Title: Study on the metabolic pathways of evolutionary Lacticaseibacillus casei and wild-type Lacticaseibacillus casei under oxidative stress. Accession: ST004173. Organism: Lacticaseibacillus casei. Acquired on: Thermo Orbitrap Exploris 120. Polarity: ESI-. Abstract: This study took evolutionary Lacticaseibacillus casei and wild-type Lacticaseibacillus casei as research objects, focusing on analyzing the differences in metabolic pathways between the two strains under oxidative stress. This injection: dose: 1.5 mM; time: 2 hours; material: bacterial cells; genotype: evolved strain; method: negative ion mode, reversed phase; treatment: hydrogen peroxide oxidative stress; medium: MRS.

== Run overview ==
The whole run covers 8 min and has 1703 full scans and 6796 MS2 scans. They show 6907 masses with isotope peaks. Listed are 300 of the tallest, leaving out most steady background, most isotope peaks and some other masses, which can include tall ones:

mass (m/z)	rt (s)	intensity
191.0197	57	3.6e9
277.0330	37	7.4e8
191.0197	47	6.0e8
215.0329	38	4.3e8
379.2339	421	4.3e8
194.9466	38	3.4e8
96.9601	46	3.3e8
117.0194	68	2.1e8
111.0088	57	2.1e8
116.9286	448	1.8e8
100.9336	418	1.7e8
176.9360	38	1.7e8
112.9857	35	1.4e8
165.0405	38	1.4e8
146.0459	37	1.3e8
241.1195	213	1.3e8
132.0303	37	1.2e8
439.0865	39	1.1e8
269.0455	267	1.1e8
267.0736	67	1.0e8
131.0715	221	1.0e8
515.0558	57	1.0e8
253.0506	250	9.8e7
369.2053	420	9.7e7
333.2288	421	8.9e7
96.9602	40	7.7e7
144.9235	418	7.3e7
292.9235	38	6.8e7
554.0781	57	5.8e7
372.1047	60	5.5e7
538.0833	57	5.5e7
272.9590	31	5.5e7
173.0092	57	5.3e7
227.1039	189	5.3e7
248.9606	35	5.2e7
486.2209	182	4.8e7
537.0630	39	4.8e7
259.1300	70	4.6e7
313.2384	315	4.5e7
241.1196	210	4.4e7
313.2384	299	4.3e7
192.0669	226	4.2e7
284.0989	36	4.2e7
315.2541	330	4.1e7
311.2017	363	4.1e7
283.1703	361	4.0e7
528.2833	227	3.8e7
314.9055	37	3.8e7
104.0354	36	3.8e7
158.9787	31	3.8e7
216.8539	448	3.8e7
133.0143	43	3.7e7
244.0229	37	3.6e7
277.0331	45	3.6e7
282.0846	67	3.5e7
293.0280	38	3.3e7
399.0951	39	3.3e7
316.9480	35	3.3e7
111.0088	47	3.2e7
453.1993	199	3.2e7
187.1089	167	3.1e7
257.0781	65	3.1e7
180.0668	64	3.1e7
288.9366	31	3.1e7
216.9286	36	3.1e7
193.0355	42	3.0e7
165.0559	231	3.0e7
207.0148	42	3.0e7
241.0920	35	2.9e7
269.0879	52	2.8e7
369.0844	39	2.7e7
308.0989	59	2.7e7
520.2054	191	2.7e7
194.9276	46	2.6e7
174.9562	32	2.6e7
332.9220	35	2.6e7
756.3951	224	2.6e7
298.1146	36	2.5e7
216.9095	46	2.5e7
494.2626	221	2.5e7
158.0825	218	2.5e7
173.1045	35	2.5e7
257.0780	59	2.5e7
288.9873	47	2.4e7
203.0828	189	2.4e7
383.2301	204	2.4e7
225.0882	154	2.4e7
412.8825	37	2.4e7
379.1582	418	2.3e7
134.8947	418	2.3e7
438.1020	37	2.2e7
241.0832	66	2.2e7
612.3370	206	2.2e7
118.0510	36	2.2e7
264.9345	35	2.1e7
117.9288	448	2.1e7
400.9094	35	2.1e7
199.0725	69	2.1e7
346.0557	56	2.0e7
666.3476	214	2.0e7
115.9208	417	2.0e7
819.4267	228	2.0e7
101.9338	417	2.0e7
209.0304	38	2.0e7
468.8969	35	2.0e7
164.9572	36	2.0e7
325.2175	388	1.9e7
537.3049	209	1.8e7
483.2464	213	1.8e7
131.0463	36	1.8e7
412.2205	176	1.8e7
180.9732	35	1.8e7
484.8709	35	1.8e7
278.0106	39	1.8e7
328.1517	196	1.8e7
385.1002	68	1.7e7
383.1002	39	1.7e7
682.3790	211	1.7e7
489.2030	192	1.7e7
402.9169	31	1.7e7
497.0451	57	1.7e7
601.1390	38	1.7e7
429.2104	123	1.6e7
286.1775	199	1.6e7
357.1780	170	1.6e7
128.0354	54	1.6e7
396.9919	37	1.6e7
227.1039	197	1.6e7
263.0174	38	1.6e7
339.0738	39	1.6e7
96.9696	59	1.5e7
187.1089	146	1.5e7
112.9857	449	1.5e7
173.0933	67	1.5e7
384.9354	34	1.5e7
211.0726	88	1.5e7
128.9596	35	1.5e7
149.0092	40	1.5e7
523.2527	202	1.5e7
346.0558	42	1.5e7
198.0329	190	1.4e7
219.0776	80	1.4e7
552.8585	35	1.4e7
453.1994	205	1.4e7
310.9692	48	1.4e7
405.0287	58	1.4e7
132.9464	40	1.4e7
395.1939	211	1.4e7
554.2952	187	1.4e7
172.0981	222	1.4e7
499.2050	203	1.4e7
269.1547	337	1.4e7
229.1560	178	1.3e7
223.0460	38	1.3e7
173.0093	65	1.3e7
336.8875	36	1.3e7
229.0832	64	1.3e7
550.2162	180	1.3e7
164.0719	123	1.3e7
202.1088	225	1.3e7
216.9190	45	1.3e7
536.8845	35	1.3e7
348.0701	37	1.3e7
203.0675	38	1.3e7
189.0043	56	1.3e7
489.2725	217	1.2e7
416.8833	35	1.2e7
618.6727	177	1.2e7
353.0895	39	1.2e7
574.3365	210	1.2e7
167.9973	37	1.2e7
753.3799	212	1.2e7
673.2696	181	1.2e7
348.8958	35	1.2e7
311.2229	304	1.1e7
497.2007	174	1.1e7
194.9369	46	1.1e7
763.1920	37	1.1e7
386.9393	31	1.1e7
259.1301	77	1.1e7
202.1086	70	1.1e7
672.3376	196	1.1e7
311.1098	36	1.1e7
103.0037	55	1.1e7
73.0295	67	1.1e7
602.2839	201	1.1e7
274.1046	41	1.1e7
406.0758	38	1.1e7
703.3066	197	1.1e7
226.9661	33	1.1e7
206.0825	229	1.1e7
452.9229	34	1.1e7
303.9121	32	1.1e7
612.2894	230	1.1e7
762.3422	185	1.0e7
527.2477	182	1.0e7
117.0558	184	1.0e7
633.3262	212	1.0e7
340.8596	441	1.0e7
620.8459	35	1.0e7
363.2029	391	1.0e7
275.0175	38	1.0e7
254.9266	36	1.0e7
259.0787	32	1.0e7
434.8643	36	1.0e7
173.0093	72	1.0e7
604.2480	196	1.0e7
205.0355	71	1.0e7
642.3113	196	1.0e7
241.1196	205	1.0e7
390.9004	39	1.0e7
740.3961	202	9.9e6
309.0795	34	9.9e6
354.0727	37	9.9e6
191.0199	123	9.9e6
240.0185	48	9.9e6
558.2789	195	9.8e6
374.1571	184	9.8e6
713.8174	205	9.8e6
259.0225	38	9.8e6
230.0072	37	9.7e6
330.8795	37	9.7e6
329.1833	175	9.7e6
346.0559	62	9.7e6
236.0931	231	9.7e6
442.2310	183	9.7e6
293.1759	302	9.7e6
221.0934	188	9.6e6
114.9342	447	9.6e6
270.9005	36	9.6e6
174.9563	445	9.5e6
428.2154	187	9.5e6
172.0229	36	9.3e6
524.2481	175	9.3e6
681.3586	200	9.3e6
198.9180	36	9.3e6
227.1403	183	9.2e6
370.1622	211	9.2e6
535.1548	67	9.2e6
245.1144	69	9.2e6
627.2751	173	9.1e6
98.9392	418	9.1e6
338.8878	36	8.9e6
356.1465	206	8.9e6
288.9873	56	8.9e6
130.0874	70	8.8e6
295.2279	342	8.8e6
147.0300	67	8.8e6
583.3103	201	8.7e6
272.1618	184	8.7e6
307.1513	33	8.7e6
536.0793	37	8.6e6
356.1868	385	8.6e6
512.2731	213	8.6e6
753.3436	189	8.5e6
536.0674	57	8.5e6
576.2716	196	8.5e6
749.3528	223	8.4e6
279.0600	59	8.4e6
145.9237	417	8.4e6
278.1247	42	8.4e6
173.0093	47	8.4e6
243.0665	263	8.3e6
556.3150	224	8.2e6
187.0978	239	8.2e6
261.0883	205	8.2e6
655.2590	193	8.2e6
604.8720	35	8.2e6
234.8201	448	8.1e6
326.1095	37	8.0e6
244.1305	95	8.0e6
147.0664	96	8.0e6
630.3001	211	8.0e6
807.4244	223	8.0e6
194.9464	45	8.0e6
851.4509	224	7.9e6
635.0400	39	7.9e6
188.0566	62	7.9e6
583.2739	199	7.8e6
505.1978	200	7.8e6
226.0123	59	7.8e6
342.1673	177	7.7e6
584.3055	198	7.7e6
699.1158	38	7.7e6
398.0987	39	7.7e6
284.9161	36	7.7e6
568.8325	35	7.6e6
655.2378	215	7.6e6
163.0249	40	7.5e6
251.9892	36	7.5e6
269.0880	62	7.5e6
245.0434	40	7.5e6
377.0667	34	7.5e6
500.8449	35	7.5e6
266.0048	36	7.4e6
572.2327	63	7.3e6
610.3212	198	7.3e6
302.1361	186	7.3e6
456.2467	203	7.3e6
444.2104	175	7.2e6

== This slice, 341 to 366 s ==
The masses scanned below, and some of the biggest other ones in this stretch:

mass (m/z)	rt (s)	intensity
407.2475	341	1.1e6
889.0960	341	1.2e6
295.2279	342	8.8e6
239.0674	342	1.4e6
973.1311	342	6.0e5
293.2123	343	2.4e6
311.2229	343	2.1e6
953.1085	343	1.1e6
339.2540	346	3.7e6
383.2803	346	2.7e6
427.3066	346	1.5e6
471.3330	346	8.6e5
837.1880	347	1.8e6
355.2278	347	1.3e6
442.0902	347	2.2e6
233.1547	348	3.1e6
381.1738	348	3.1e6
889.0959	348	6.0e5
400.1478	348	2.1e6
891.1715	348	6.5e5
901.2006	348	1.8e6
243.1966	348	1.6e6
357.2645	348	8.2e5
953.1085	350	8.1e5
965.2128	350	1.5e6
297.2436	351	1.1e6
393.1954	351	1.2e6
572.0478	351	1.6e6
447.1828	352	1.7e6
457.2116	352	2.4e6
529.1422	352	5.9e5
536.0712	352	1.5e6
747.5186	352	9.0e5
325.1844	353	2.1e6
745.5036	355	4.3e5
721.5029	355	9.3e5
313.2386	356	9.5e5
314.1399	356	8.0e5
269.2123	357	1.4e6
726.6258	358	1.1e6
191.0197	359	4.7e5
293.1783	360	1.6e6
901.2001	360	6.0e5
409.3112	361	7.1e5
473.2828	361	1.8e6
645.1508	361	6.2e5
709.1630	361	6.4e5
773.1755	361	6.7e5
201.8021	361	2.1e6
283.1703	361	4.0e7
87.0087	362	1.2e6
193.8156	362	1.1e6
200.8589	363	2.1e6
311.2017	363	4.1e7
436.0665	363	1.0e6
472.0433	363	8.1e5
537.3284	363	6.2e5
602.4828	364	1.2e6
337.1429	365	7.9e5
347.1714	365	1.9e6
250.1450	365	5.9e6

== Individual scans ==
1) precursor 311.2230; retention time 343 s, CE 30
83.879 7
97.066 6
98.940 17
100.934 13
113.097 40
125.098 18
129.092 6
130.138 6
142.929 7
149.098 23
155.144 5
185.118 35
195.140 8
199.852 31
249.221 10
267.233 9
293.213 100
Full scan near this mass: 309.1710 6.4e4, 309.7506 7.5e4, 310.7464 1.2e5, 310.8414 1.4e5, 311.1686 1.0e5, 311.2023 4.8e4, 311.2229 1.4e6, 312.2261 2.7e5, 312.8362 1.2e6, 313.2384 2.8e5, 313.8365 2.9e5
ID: C18H31O4-; most likely C18H32O4 as [M-H]-. No structure assigned. Class: Fatty Acyls.
Peak assignments:
293.213 = C18H29O3- (H2O lost)
267.233 = C17H31O2- (CO2 lost)
195.140 = C12H19O2-
185.118 = C10H17O3-
155.144 = C10H19O-
149.098 = C10H13O-
129.092 = C7H13O2-
125.098 = C8H13O-
113.097 = C7H13O-
97.066 = C6H9O-

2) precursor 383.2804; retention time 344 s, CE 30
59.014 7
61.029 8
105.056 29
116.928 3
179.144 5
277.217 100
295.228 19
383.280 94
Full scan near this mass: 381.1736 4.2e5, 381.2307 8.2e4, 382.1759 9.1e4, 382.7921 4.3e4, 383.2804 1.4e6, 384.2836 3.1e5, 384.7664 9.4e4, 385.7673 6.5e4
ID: Composition C22H39O5-; not identified further. Class: Fatty Acyls.
Peak assignments:
383.280 = C22H39O5- precursor
295.228 = C18H31O3- (C4H8O2 lost)
277.217 = C18H29O2-
179.144 = C12H19O-
105.056 = C4H9O3-
61.029 = C2H5O2-
59.014 = C2H3O2-

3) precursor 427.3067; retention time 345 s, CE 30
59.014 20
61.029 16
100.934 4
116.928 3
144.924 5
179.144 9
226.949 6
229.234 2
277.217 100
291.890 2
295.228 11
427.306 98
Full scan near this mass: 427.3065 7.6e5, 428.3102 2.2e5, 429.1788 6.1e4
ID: Composition C24H43O6-; not identified further. Class: Fatty Acyls.
Peak assignments:
427.306 = C24H43O6- precursor
295.228 = C18H31O3-
277.217 = C18H29O2-
179.144 = C12H19O-
61.029 = C2H5O2-
59.014 = C2H3O2-

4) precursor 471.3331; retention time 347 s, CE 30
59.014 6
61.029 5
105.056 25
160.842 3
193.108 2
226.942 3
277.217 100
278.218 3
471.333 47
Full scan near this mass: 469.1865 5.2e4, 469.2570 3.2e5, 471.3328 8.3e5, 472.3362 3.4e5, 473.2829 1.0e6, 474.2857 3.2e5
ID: C26H47O7- fits the precursor's mass; [M-H]- of C26H48O7. Structure not assigned.
Peak assignments:
471.333 = C26H47O7- precursor
277.217 = C18H29O2-
105.056 = C4H9O3-
61.029 = C2H5O2-
59.014 = C2H3O2-

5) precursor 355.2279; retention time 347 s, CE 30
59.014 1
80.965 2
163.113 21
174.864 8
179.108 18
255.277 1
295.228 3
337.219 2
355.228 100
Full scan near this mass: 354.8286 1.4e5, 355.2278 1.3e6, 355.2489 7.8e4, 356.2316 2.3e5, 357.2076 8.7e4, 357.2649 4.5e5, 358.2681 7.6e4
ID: C23H31O3-; most likely C23H32O3 as [M-H]-. No structure assigned. Class: Benzene and substituted derivatives.
Possible structures for C23H32O3 [M-H]- (probability):
Cc1cc(Cc2cc(C)cc(C(C)(C)CO)c2O)c(O)c(C(C)(C)C)c1 (in silico): 7%
Cc1cc(Cc2cc(CO)cc(C(C)(C)C)c2O)c(O)c(C(C)(C)C)c1 (in silico): 6%
none of these: 87%
Peak assignments:
355.228 = C23H31O3- precursor
179.108 = C11H15O2-
163.113 = C11H15O-
59.014 = C2H3O2-

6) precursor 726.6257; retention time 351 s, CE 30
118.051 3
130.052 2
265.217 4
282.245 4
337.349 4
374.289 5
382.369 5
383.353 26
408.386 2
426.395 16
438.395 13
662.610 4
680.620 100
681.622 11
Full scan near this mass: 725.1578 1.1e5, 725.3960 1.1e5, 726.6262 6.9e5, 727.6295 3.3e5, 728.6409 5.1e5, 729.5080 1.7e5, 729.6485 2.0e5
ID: Composition C43H84NO7-; not identified further. Class: Sphingolipids.
Peak assignments:
680.620 = C42H82NO5- (CH2O2 lost)
438.395 = C27H52NO3-
426.395 = C26H52NO3-
383.353 = C24H47O3-
382.369 = C24H48NO2-
337.349 = C23H45O-

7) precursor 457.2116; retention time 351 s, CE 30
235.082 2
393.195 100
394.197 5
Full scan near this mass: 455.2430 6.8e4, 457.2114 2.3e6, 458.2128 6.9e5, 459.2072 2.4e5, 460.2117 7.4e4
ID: Candidate ion formulas, none certain: C19H37O10S- 0.36. Mass differences fit CH2O2 + H2O to 393.195.

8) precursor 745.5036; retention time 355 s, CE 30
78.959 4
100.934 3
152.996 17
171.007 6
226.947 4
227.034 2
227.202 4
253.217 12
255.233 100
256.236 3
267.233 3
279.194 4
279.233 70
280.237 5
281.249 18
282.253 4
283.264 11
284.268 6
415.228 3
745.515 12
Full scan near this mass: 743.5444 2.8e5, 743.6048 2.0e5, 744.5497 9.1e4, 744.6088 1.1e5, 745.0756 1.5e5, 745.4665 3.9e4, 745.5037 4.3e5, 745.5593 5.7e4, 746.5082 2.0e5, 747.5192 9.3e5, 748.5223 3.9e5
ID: Fragments are those of a phosphatidylglycerol (or its isomer BMP). Mass fits PG 16:0_18:2, C40H75O10P, as [M-H]-.
Peak assignments:
283.264 = C18H35O2-
281.249 = C18H33O2-
279.233 = C18H31O2-
255.233 = C16H31O2-
253.217 = C16H29O2-
171.007 = C3H8O6P-
152.996 = C3H6O5P-

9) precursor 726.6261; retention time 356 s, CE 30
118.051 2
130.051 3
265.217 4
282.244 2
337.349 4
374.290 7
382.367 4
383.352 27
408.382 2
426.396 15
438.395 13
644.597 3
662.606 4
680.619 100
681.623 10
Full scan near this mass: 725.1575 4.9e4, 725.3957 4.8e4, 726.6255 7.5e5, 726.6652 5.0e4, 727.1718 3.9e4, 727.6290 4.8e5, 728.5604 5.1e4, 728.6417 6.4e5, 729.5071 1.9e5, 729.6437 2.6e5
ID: Composition C43H84NO7-; not identified further. Class: Sphingolipids.
Peak assignments:
680.619 = C42H82NO5- (CH2O2 lost)
438.395 = C27H52NO3-
426.396 = C26H52NO3-
383.352 = C24H47O3-
374.290 = C20H40NO5-
265.217 = C17H29O2-

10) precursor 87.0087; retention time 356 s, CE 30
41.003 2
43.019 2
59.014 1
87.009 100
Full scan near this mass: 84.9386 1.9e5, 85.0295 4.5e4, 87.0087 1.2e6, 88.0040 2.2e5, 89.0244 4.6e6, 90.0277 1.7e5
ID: Composition C3H3O3-; not identified further.
Peak assignments:
87.009 = C3H3O3- precursor
59.014 = C2H3O2- (CO lost)
43.019 = C2H3O- (CO2 lost)
41.003 = C2HO- (CH2O2 lost)

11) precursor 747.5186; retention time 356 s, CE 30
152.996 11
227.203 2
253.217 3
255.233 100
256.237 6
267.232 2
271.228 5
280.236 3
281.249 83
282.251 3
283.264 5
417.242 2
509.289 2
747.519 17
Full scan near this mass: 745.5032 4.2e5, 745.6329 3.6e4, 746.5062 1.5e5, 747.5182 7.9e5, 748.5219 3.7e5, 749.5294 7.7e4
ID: [M-H]- of PG 16:0_18:1, C40H77O10P (rule-based lipid annotation).
Peak assignments:
747.519 = C40H76O10P- precursor
283.264 = C18H35O2-
281.249 = C18H33O2-
271.228 = C16H31O3-
255.233 = C16H31O2-
152.996 = C3H6O5P-

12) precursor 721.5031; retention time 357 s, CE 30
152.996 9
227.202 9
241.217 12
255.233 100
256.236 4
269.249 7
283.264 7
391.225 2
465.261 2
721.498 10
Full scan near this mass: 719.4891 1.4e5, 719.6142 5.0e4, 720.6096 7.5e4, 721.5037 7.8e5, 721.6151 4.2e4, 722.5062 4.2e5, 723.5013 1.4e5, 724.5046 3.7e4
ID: Fragments are those of a phosphatidylglycerol (or its isomer BMP). Mass fits PG 16:0_16:0, C38H75O10P, as [M-H]-.
Peak assignments:
721.498 = C38H74O10P- precursor
283.264 = C18H35O2-
269.249 = C17H33O2-
255.233 = C16H31O2-
241.217 = C15H29O2-
227.202 = C14H27O2-
152.996 = C3H6O5P-

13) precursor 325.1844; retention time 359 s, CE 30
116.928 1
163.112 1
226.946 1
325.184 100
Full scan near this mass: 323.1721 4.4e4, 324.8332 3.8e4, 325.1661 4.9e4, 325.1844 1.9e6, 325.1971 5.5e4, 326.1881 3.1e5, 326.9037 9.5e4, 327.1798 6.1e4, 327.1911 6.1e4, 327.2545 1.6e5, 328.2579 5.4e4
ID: Ion formula probably C18H29O3S-.

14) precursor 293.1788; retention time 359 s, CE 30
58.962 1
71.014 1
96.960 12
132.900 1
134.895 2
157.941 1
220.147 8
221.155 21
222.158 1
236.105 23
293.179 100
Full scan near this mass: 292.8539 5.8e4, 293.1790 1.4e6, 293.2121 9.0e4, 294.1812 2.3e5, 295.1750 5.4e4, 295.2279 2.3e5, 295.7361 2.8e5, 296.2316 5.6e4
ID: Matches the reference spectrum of Myristyl sulfate. Formula C14H30O4S, ion [M-H]-, structure CCCCCCCCCCCCCCOS(=O)(=O)O. Chain isomers are possible. Class: Organic acids and derivatives / Organic sulfuric acids and derivatives.
Peak assignments:
293.179 = C14H29O4S- precursor
221.155 = C14H21O2-
96.960 = HO4S-
71.014 = C3H3O2-

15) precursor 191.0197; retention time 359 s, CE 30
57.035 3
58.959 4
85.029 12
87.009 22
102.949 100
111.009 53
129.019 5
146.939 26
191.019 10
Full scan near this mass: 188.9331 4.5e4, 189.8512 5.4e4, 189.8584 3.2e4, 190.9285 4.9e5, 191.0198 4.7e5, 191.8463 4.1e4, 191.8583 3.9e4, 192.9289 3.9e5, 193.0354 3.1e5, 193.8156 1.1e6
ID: Composition C6H7O7-; not identified further. Some main peaks are unassigned, so the spectrum may be mixed. The spectrum may be mixed.

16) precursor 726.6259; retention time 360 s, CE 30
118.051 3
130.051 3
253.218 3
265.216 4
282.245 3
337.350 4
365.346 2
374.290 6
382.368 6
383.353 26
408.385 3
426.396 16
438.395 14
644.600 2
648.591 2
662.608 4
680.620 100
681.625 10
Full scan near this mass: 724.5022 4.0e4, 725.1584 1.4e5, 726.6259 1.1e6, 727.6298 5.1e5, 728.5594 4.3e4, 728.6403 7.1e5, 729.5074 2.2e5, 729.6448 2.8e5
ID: Composition C43H84NO7-; not identified further. Class: Sphingolipids.
Peak assignments:
680.620 = C42H82NO5- (CH2O2 lost)
438.395 = C27H52NO3-
426.396 = C26H52NO3-
383.353 = C24H47O3-

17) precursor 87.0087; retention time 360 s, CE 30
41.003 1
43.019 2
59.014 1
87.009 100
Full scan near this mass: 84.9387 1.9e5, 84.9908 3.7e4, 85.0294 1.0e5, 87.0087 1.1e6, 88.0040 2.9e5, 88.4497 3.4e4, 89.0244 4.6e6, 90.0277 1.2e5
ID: Composition C3H3O3-; not identified further.
Peak assignments:
87.009 = C3H3O3- precursor
59.014 = C2H3O2- (CO lost)
43.019 = C2H3O- (CO2 lost)
41.003 = C2HO- (CH2O2 lost)

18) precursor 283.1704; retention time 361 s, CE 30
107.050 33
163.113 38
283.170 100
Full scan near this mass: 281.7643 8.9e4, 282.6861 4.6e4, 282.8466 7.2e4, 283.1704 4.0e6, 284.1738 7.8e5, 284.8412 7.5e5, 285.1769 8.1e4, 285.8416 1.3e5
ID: C19H23O2-; most likely C19H24O2 as [M-H]-. No structure assigned. Class: Benzene and substituted derivatives.
Possible structures for C19H24O2 [M-H]- (probability):
Cc1ccc(O)c(Cc2cc(C)cc(C(C)(C)C)c2O)c1: 47%
none of these: 53%
Peak assignments:
283.170 = C19H23O2- precursor
163.113 = C11H15O-
107.050 = C7H7O-

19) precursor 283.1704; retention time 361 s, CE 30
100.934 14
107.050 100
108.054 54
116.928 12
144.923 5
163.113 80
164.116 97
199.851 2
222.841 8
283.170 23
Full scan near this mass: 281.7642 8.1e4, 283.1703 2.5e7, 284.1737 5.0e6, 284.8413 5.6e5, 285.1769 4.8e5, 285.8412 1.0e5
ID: C19H23O2-; most likely C19H24O2 as [M-H]-. No structure assigned. Class: Benzene and substituted derivatives.
Possible structures for C19H24O2 [M-H]- (probability):
Cc1ccc(O)c(Cc2cc(C)cc(C(C)(C)C)c2O)c1: 38%
none of these: 62%
Peak assignments:
283.170 = C19H23O2- precursor
163.113 = C11H15O-
107.050 = C7H7O-

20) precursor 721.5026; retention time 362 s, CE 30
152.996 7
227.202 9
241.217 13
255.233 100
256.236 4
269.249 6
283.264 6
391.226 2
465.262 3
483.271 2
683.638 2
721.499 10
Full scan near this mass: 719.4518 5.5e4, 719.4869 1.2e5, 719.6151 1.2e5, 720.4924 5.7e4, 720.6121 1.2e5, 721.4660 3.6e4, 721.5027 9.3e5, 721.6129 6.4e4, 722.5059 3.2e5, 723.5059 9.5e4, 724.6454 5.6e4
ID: Level 3: PG 16:0_16:0 | C38H75O10P | [M-H]-.
Peak assignments:
721.499 = C38H74O10P- precursor
283.264 = C18H35O2-
269.249 = C17H33O2-
255.233 = C16H31O2-
241.217 = C15H29O2-
227.202 = C14H27O2-
152.996 = C3H6O5P-

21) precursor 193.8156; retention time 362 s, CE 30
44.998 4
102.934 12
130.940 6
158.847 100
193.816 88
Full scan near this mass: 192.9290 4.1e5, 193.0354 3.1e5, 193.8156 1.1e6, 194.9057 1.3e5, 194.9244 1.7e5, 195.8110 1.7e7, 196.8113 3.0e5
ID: Likely inorganic or metal-containing ion.

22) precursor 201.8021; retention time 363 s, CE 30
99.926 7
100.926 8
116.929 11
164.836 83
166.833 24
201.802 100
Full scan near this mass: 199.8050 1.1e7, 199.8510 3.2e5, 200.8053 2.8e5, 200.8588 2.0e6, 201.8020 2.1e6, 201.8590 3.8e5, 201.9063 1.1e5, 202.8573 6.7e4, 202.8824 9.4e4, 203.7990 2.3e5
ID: Likely inorganic or metal-containing ion.

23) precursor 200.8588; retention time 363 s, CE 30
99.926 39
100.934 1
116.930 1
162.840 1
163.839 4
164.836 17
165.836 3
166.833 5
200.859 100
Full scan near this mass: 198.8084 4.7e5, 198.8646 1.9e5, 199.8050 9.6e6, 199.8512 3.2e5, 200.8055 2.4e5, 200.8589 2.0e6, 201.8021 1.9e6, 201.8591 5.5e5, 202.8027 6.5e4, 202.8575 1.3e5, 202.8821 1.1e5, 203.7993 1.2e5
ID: Likely inorganic or metal-containing ion.

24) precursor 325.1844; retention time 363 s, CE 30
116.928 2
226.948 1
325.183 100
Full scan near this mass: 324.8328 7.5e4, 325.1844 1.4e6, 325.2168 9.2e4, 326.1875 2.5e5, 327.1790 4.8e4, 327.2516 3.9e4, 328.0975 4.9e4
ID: Composition C18H29O3S-; not identified further. This scan alone may not settle the call.

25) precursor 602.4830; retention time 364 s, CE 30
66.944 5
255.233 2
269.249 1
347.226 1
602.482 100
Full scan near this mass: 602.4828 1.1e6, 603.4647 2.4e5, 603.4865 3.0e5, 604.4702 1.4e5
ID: Ion formula probably C34H68NO5S-.

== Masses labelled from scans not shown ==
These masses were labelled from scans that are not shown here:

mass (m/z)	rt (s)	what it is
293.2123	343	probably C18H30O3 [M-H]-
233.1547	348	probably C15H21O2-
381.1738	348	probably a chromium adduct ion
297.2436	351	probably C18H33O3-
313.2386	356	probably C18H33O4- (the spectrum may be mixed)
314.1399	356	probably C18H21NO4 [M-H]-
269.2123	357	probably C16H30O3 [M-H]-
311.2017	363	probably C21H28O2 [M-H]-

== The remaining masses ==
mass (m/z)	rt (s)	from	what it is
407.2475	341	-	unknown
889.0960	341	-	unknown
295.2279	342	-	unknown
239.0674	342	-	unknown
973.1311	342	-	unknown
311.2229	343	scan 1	probably C18H32O4 [M-H]-
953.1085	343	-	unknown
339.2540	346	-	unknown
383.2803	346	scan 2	C22H39O5-
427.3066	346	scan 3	C24H43O6-
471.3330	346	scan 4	probably C26H48O7 [M-H]-
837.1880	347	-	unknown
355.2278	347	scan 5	probably C23H32O3 [M-H]-
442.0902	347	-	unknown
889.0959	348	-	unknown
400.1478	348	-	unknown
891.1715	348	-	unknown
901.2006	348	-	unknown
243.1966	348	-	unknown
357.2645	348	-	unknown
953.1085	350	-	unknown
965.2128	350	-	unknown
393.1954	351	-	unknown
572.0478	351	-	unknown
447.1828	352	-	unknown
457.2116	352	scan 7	unknown
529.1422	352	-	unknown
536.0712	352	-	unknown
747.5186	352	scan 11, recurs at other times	PG 16:0_18:1 or its isomer BMP, C40H77O10P [M-H]- (perhaps background, or a peak's tail)
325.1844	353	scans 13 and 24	tentatively C18H29O3S-
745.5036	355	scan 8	PG 16:0_18:2 or its isomer BMP, C40H75O10P [M-H]-
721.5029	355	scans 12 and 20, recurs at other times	PG 16:0_16:0 or its isomer BMP, C38H75O10P [M-H]- (perhaps background, or a peak's tail)
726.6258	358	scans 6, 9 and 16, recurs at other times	C43H84NO7- (perhaps background, or a peak's tail)
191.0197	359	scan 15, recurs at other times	probably C6H7O7- (the spectrum may be mixed) (perhaps background, or a peak's tail)
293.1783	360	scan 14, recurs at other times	putatively Myristyl sulfate or an isomer, C14H30O4S [M-H]-, usually a lab contaminant (perhaps background, or a peak's tail)
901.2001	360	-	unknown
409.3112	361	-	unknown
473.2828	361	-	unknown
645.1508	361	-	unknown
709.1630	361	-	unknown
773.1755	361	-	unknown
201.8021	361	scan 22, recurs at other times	probably an inorganic or metal-containing ion (perhaps background, or a peak's tail)
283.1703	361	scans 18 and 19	probably C19H24O2 [M-H]-
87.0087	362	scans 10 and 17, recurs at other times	C3H3O3- (perhaps background, or a peak's tail)
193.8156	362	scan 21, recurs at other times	probably an inorganic or metal-containing ion (perhaps background, or a peak's tail)
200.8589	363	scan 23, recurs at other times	probably an inorganic or metal-containing ion (perhaps background, or a peak's tail)
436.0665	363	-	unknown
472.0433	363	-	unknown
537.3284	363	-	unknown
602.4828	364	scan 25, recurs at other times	tentatively C34H68NO5S- (perhaps background, or a peak's tail)
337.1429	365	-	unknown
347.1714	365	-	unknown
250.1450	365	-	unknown